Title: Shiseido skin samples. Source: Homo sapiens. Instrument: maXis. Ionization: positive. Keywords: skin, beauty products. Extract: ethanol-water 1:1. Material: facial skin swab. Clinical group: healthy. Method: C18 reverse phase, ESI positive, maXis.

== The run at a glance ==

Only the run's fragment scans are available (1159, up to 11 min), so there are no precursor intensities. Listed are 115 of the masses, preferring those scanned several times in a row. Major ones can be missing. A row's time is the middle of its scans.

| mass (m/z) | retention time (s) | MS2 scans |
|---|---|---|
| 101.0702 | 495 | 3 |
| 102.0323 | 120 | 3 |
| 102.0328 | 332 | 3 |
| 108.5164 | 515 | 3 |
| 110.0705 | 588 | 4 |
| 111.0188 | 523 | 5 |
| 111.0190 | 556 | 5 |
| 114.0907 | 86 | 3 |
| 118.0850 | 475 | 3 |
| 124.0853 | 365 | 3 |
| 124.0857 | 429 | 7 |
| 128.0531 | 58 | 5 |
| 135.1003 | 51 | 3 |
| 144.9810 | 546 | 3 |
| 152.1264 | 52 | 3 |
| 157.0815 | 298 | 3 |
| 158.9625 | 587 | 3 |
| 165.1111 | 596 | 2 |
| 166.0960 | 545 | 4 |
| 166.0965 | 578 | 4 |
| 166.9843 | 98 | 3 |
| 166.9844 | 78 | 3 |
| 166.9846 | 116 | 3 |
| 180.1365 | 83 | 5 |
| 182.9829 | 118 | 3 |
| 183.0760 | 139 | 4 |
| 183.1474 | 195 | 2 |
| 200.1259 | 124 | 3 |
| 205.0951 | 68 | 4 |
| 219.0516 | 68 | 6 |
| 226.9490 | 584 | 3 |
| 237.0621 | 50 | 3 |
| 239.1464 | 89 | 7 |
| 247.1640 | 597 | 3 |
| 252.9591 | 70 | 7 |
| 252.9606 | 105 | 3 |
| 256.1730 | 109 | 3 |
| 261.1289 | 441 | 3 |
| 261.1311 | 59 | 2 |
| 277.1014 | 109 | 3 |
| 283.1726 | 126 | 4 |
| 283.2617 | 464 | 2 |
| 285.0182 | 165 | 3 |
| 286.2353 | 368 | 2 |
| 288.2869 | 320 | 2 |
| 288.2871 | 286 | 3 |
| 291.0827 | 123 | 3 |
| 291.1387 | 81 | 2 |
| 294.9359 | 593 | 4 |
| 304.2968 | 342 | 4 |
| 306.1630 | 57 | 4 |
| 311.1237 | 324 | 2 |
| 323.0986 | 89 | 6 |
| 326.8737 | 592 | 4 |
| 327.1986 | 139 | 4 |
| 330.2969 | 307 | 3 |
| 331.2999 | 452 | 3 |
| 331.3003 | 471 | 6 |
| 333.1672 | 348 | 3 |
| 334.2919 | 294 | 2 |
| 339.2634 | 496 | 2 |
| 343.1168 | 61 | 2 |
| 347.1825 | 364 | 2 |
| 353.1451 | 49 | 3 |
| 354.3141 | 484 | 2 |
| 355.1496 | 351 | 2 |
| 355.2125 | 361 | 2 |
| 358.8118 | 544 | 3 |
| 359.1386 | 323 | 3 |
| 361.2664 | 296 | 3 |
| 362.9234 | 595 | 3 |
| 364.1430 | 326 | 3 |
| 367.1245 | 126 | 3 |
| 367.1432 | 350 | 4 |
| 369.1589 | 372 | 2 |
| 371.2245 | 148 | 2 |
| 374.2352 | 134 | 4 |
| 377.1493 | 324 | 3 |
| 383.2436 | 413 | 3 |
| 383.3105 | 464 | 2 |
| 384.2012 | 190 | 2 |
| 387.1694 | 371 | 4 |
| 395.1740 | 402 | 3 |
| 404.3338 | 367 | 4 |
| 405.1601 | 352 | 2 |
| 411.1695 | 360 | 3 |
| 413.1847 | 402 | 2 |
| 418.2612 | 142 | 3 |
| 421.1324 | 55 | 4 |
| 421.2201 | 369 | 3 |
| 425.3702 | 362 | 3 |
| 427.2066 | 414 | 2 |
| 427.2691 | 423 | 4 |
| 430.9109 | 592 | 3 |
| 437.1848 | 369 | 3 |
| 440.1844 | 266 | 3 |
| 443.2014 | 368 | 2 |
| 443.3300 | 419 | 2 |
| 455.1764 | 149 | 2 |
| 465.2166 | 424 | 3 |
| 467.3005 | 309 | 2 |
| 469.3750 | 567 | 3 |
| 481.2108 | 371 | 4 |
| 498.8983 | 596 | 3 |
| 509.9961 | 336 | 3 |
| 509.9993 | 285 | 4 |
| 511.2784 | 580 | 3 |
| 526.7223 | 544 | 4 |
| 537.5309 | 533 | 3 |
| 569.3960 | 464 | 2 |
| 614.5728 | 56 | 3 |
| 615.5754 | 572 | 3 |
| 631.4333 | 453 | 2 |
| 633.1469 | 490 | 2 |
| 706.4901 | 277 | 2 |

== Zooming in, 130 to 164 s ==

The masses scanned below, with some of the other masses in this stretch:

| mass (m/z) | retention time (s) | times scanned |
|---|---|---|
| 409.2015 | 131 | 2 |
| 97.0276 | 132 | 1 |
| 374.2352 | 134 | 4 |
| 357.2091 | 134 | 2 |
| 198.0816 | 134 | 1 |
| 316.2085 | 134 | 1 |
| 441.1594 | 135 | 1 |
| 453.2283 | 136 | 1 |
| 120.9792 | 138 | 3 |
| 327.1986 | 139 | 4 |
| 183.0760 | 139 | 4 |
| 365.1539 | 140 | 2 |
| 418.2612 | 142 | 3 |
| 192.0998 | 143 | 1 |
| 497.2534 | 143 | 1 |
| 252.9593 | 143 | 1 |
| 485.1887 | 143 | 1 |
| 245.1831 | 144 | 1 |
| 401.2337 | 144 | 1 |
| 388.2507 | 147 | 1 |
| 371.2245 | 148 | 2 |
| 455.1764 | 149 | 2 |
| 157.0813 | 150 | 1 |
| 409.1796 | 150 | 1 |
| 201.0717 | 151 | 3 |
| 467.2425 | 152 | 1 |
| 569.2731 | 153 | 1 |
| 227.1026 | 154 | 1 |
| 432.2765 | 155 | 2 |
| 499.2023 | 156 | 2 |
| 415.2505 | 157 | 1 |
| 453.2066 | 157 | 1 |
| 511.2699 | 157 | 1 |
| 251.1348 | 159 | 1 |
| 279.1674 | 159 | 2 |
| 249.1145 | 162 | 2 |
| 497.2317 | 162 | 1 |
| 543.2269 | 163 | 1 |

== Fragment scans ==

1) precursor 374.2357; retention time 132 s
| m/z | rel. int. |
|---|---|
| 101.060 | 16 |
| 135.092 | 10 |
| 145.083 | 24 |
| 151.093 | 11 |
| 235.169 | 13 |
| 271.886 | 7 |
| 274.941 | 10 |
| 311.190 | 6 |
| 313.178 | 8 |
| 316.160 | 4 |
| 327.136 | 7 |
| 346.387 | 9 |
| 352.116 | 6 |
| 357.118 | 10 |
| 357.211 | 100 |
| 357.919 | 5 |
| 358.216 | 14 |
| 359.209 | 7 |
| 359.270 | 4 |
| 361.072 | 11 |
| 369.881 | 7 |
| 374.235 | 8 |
C15H36NO9+; most likely C15H32O9 as [M+NH4]+. No structure assigned. (p = 0.88). Class: Glycerolipids. This scan alone may not settle the call.
Chance of each structure for C15H32O9 [M+NH4]+:
- 0.05 OCCOCCOCCOCCOCC(O)COCCOCCO (in silico)
- 0.04 1,3-bis[2-[2-(2-hydroxyethoxy)ethoxy]ethoxy]propan-2-ol, OCCOCCOCCOCC(O)COCCOCCOCCO
- 0.03 OCCOCCOCCOCCOCCOCC(O)COCCO (in silico)
- 0.88 none of these
Annotated peaks:
- m/z 374.235 C15H36NO9+ precursor
- m/z 357.211 C15H33O9+ (NH3 lost)
- m/z 316.160 C11H26NO9+ (C4H10 lost)
- m/z 101.060 C5H9O2+

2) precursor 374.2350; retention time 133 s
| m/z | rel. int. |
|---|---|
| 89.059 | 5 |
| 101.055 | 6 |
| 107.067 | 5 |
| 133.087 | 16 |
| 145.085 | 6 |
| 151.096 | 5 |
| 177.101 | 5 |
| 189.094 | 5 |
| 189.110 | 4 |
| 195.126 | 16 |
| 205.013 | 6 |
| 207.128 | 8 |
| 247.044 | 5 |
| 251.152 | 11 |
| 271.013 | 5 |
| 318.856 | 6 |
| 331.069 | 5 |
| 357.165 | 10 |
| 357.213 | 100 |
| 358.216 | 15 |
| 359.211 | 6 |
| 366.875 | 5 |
C15H36NO9+; most likely C15H32O9 as [M+NH4]+. No structure assigned. (p = 0.90). Class: Glycerolipids. This scan alone may not settle the call.
Chance of each structure for C15H32O9 [M+NH4]+:
- 0.05 OCCOCCOCCOCCOCC(O)COCCOCCO (in silico)
- 0.04 1,3-bis[2-[2-(2-hydroxyethoxy)ethoxy]ethoxy]propan-2-ol, OCCOCCOCCOCC(O)COCCOCCOCCO
- 0.03 OCCOCCOCCOCCOCCOCC(O)COCCO (in silico)
- 0.88 none of these
Annotated peaks:
- m/z 357.213 C15H33O9+ (NH3 lost)
- m/z 189.110 C9H17O4+
- m/z 151.096 C6H15O4+
- m/z 145.085 C7H13O3+
- m/z 133.087 C6H13O3+
- m/z 89.059 C4H9O2+

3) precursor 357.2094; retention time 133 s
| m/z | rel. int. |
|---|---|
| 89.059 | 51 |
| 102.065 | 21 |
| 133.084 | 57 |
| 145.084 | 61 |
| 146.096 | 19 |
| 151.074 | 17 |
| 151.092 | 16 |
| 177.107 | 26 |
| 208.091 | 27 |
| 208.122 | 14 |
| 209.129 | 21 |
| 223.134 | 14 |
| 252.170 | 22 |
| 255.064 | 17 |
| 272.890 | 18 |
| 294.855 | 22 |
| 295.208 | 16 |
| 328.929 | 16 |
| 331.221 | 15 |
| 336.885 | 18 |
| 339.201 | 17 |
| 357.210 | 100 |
Appears at about the same time as scan 1, and the two masses fit one molecule, C15H32O9, as [M+NH4]+ there and [M+H]+ here. So this ion is probably C15H33O9+.

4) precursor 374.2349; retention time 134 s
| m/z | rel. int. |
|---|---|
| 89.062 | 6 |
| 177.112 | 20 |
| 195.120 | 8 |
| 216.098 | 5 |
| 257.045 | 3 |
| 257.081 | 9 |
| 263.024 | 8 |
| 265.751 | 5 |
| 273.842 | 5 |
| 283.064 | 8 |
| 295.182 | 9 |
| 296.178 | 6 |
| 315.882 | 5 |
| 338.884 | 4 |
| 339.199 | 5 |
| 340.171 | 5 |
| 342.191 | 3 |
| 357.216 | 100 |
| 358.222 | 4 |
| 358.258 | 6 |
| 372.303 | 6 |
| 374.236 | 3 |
C15H36NO9+; most likely C15H32O9 as [M+NH4]+. No structure assigned. This scan alone may not settle the call. (p = 0.84).
Chance of each structure for C15H32O9 [M+NH4]+:
- 0.05 OCCOCCOCCOCCOCC(O)COCCOCCO (in silico)
- 0.04 1,3-bis[2-[2-(2-hydroxyethoxy)ethoxy]ethoxy]propan-2-ol, OCCOCCOCCOCC(O)COCCOCCOCCO
- 0.03 OCCOCCOCCOCCOCCOCC(O)COCCO (in silico)
- 0.88 none of these
Annotated peaks:
- m/z 374.236 C15H36NO9+ precursor
- m/z 357.216 C15H33O9+ (NH3 lost)
- m/z 339.199 C15H31O8+ (H2O + NH3 lost)
- m/z 177.112 C8H17O4+

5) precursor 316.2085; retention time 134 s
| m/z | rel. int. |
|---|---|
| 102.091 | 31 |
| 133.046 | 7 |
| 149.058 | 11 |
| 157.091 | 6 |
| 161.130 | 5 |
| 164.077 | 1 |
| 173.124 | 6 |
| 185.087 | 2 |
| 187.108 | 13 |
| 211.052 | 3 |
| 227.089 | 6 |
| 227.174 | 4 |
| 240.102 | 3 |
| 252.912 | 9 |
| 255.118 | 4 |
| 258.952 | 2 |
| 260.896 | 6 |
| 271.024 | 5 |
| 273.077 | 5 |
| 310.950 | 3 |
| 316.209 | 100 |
Tentative composition C16H30NO5+. This scan alone may not settle the call.

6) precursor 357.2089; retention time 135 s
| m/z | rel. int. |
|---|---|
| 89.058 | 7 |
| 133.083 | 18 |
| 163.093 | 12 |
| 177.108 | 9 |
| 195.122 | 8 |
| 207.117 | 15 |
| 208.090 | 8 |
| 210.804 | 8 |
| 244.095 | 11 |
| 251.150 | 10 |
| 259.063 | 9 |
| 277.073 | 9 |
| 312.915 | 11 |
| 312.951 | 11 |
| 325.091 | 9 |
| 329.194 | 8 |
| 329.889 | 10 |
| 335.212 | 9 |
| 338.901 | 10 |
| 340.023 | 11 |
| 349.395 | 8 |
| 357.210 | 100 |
Comes out with scan 1, and together they fit one molecule, C15H32O9, as [M+NH4]+ there and [M+H]+ here. The ion is then C15H33O9+.

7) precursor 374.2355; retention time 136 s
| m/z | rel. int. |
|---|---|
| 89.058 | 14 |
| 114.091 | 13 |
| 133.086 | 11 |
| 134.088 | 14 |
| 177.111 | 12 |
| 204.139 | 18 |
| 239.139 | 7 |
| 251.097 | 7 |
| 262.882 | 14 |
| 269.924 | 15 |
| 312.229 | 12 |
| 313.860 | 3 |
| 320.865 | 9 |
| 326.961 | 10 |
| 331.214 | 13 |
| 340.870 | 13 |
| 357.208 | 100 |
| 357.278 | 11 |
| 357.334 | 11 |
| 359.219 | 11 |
Ion formula C15H36NO9+; adduct and structure open. This scan alone may not settle the call.

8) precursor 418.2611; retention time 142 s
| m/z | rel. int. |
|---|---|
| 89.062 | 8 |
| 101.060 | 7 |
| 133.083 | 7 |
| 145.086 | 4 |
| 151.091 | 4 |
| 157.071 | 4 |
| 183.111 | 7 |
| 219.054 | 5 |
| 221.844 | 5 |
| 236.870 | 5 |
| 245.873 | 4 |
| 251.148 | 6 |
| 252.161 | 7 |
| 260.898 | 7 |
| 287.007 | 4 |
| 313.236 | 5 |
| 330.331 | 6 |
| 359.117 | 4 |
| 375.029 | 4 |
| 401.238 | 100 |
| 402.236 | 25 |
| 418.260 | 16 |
Tentative composition C17H40NO10+. Another ion of the same compound would help confirm this. (p = 0.58).
Annotated peaks:
- m/z 402.236 C16H36NO10+ (CH4 lost)
- m/z 401.238 C17H37O10+ (NH3 lost)
- m/z 145.086 C7H13O3+
- m/z 101.060 C5H9O2+

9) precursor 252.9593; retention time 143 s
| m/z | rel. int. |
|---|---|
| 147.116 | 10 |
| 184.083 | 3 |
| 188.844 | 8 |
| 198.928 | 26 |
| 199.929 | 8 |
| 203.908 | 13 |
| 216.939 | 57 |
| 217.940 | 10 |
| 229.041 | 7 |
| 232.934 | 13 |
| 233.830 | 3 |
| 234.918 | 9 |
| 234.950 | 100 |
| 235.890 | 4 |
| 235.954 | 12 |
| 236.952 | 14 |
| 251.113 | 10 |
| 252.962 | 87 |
Reads as inorganic or metal-containing ion. (p = 0.80)

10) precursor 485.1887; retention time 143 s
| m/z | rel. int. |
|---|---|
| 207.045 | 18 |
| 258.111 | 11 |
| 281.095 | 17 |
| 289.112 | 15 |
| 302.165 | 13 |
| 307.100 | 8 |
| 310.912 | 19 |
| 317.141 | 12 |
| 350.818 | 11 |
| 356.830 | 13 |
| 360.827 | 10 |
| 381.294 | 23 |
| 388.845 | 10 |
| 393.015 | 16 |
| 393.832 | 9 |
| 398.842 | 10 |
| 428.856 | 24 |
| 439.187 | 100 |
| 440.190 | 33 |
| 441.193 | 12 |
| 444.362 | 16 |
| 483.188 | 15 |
Precursor loses CH2O2 to 439.187. Formula candidates: C29H29N2O3S+ 0.11; C25H29N2O8+ 0.09.

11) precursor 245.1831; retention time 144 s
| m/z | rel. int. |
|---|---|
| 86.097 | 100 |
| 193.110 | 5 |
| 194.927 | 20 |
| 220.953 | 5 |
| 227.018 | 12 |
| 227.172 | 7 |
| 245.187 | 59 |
C12H25N2O3+; most likely C12H24N2O3 as [M+H]+. No structure assigned. (p = 0.84). Class: Carboxylic acids and derivatives. This scan alone may not settle the call.
Chance of each structure for C12H24N2O3 [M+H]+:
- 0.24 Leucylleucine, CC(C)CC(N)C(=O)NC(CC(C)C)C(=O)O
- 0.09 H-Leu-Ile-OH, CCC(C)C(NC(=O)C(N)CC(C)C)C(=O)O
- 0.67 none of these
Annotated peaks:
- m/z 245.187 C12H25N2O3+ precursor
- m/z 86.097 C5H12N+

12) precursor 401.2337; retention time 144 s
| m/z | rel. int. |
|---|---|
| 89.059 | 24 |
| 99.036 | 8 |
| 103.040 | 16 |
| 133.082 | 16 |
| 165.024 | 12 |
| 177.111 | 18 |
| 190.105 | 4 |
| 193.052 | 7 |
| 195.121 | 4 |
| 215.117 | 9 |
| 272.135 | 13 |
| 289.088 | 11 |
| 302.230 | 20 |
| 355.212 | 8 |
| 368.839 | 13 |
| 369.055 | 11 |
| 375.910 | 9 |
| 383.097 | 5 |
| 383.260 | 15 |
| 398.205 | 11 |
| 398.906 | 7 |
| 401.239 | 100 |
Tentative composition C17H37O10+. This scan alone may not settle the call.

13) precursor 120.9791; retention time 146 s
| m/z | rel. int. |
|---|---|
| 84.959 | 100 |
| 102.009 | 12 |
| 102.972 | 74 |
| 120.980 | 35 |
Reads as inorganic or metal-containing ion. This scan alone may not settle the call. (p = 0.76)

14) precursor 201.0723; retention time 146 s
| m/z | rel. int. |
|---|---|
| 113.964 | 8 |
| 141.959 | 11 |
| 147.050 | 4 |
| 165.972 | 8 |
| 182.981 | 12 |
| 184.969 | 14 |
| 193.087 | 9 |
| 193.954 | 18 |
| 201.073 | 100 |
Reads as inorganic or metal-containing ion. This scan alone may not settle the call. (p = 0.76)

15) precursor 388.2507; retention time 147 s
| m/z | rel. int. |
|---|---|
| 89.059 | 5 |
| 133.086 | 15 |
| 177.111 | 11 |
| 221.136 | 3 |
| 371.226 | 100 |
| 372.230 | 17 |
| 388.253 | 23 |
Tentative composition C16H38NO9+. Another ion of the same compound would help confirm this. (p = 0.78).
Annotated peaks:
- m/z 388.253 C16H38NO9+ precursor
- m/z 371.226 C16H35O9+ (NH3 lost)
- m/z 177.111 C8H17O4+
- m/z 133.086 C6H13O3+
- m/z 89.059 C4H9O2+

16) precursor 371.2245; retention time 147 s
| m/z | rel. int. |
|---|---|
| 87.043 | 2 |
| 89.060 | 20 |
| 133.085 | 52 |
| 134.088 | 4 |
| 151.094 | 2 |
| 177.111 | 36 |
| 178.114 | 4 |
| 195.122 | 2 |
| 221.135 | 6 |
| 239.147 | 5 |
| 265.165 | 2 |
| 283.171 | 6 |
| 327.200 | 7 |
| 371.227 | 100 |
[M+H]+ of C16H34O9, probably Octaethylene glycol, OCCOCCOCCOCCOCCOCCOCCOCCO. (p = 0.89). Class: Organooxygen compounds.
Chance of each structure for C16H34O9 [M+H]+:
- 0.89 Octaethylene glycol, OCCOCCOCCOCCOCCOCCOCCOCCO
- 0.11 none of these
Annotated peaks:
- m/z 371.227 C16H35O9+ precursor
- m/z 327.200 C14H31O8+ (C2H4O lost)
- m/z 239.147 C10H23O6+ from *OCCOCCOCCOCCOCCO
- m/z 177.111 C8H17O4+ from *CCOCCOCCOCCO
- m/z 133.085 C6H13O3+ from *CCOCCOCCO
- m/z 89.060 C4H9O2+ from *CCOCCO

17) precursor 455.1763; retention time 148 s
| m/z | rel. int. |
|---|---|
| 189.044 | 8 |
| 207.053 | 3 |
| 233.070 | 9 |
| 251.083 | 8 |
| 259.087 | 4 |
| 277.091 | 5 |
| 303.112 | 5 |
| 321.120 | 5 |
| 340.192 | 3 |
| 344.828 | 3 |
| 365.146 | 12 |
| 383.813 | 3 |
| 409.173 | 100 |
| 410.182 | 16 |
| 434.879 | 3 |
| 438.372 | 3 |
Reads as metal adduct ion. (p = 0.56)

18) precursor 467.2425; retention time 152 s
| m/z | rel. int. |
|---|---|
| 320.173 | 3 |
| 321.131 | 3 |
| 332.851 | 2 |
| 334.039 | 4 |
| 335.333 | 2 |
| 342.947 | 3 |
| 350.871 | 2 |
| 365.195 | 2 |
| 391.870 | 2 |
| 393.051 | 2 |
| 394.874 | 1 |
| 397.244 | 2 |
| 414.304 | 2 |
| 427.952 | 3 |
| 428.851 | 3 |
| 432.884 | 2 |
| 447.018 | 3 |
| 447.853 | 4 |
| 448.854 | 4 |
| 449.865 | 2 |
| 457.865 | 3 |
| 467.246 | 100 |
Tentative composition C19H40NaO11+. Another ion of the same compound would help confirm this.

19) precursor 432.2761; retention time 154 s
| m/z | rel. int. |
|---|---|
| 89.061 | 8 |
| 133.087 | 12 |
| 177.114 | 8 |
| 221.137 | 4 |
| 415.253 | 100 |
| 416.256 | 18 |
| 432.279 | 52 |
[M+NH4]+ of C18H38O10, probably Nonaethylene glycol, OCCOCCOCCOCCOCCOCCOCCOCCOCCO. (p = 0.87). Class: Organooxygen compounds.
Chance of each structure for C18H38O10 [M+NH4]+:
- 0.87 Nonaethylene glycol, OCCOCCOCCOCCOCCOCCOCCOCCOCCO
- 0.13 none of these
Annotated peaks:
- m/z 432.279 C18H42NO10+ precursor
- m/z 415.253 C18H39O10+ (NH3 lost)
- m/z 221.137 C10H21O5+ from *CCOCCOCCOCCOCCO
- m/z 177.114 C8H17O4+ from *CCOCCOCCOCCO
- m/z 133.087 C6H13O3+ from *CCOCCOCCO
- m/z 89.061 C4H9O2+ from *CCOCCO

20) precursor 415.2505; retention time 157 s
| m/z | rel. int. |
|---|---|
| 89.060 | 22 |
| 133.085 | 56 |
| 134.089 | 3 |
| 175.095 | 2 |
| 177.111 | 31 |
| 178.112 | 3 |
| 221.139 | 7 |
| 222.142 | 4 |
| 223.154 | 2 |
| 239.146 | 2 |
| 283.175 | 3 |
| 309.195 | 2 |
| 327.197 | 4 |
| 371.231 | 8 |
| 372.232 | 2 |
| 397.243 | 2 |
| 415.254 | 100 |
Appears at about the same time as scan 19, and together they fit one molecule, C18H38O10, as [M+NH4]+ there and [M+H]+ here. Nonaethylene glycol, C18H38O10, [M+H]+, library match (level 2). SMILES OCCOCCOCCOCCOCCOCCOCCOCCOCCO. Class: Organic oxygen compounds / Organooxygen compounds.
Annotated peaks:
- m/z 415.254 C18H39O10+ precursor
- m/z 397.243 C18H37O9+ (H2O lost)
- m/z 371.231 C16H35O9+ (C2H4O lost)
- m/z 283.175 C12H27O7+ from *OCCOCCOCCOCCOCCOCCO
- m/z 239.146 C10H23O6+ from *OCCOCCOCCOCCOCCO
- m/z 223.154 C10H23O5+ from *CCOCCOCCOCCOCCO
- m/z 221.139 C10H21O5+ from *CCOCCOCCOCCOCCO
- m/z 177.111 C8H17O4+ from *CCOCCOCCOCCO
- m/z 175.095 C8H15O4+
- m/z 133.085 C6H13O3+ from *CCOCCOCCO
- m/z 89.060 C4H9O2+ from *CCOCCO

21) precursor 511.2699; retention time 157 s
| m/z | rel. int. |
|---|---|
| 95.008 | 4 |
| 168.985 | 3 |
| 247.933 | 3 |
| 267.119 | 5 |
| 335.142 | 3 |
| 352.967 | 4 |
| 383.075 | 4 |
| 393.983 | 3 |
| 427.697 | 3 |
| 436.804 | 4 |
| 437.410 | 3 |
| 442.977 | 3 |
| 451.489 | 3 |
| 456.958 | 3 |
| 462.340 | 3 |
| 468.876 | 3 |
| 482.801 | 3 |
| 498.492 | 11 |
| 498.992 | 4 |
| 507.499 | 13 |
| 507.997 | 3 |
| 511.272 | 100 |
Tentative composition C21H44NaO12+. Another ion of the same compound would help confirm this.

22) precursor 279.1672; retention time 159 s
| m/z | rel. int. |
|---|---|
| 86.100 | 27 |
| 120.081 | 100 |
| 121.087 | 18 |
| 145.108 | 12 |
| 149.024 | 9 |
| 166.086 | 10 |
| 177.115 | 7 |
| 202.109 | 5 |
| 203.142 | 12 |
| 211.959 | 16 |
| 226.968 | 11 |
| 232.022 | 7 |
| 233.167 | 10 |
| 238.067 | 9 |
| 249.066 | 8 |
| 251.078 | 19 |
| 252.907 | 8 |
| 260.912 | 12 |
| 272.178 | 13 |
Ion formula C15H23N2O3+; adduct and structure open. (p = 0.90). Class: Carboxylic acids and derivatives. This scan alone may not settle the call.
Chance of each structure for C15H22N2O3 [M+H]+:
- 0.13 H-Leu-Phe-OH, CC(C)CC(N)C(=O)NC(Cc1ccccc1)C(=O)O
- 0.08 H-Ile-Phe, CCC(C)C(N)C(=O)NC(Cc1ccccc1)C(=O)O
- 0.79 none of these
Annotated peaks:
- m/z 233.167 C14H21N2O+ (CH2O2 lost)
- m/z 203.142 C14H19O+ (CH4N2O2 lost)
- m/z 166.086 C9H12NO2+
- m/z 149.024 C8H5O3+
- m/z 120.081 C8H10N+

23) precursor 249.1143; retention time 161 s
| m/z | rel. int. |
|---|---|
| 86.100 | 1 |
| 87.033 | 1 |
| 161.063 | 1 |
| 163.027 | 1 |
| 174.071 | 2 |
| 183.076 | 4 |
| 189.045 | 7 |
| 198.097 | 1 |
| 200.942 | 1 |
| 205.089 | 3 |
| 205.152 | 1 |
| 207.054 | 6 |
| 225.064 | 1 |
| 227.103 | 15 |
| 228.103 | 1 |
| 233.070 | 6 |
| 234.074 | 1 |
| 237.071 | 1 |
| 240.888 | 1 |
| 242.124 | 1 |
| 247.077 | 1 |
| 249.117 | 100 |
Reads as calcium adduct ion (CaC9H20N3ONa+). (p = 0.59)

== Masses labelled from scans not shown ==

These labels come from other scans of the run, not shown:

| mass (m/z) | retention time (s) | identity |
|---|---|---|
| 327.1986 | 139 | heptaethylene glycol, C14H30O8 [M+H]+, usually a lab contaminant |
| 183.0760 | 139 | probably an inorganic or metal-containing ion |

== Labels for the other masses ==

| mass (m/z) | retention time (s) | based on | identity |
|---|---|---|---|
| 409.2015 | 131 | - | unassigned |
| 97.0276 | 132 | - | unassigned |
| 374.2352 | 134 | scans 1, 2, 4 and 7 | probably C15H32O9 [M+NH4]+ |
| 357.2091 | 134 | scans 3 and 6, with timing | probably [M+H]+ of the molecule that gives 374.2352 (C15H32O9) |
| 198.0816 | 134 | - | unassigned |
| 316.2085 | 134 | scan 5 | tentatively C16H30NO5+ |
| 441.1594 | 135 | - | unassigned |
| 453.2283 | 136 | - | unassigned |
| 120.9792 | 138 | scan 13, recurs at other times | probably an inorganic or metal-containing ion (perhaps background, or a peak's tail) |
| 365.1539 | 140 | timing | probably [M+K]+ of the molecule that gives 327.1986 (heptaethylene glycol), usually a lab contaminant |
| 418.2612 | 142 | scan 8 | tentatively C17H40NO10+ |
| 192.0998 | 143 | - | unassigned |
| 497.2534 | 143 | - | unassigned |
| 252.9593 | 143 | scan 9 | probably an inorganic or metal-containing ion |
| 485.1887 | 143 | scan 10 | unassigned |
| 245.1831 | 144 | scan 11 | probably C12H24N2O3 [M+H]+ |
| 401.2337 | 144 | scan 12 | tentatively C17H37O10+ |
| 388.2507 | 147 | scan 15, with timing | probably [M+NH4]+ of the molecule that gives 371.2245 (likely Octaethylene glycol), usually a lab contaminant |
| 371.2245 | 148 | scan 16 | likely Octaethylene glycol, C16H34O9 [M+H]+, usually a lab contaminant |
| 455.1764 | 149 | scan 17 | probably a metal adduct ion |
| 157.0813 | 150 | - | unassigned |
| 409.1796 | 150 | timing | probably [M+K]+ of the molecule that gives 371.2245 (likely Octaethylene glycol), usually a lab contaminant |
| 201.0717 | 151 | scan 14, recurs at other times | probably an inorganic or metal-containing ion (perhaps background, or a peak's tail) |
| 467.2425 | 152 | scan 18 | tentatively C19H40NaO11+ |
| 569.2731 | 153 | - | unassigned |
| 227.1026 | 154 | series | likely an ethoxylated polymer, in a series with steps of C2H4O |
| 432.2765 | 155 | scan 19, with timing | probably [M+NH4]+ of the molecule that gives 415.2505 (putatively Nonaethylene glycol), usually a lab contaminant |
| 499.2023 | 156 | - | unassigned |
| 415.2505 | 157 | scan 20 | putatively Nonaethylene glycol, C18H38O10 [M+H]+, usually a lab contaminant |
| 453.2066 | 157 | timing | probably [M+K]+ of the molecule that gives 415.2505 (putatively Nonaethylene glycol), usually a lab contaminant |
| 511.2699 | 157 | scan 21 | tentatively C21H44NaO12+ |
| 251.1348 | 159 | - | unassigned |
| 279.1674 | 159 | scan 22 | probably C15H23N2O3+ |
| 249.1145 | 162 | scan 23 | probably a calcium adduct ion, in a PEG-type series, so probably a contaminant |
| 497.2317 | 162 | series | likely an ethoxylated polymer, in a series with steps of C2H4O |
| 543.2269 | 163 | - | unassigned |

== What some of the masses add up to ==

- At 134 s, 2 masses probably come from one molecule, C15H32O9: 374.2352 [M+NH4]+ and 357.2091 [M+H]+.
- At 139 s, 2 masses probably come from one molecule, heptaethylene glycol (C14H30O8), usually a lab contaminant: 327.1986 [M+H]+ and 365.1539 [M+K]+.
- At 148 s, 3 masses probably come from one molecule, likely Octaethylene glycol (C16H34O9), usually a lab contaminant: 371.2245 [M+H]+, 388.2507 [M+NH4]+ and 409.1796 [M+K]+.
- At 157 s, 3 masses probably come from one molecule, putatively Nonaethylene glycol (C18H38O10), usually a lab contaminant: 415.2505 [M+H]+, 432.2765 [M+NH4]+ and 453.2066 [M+K]+.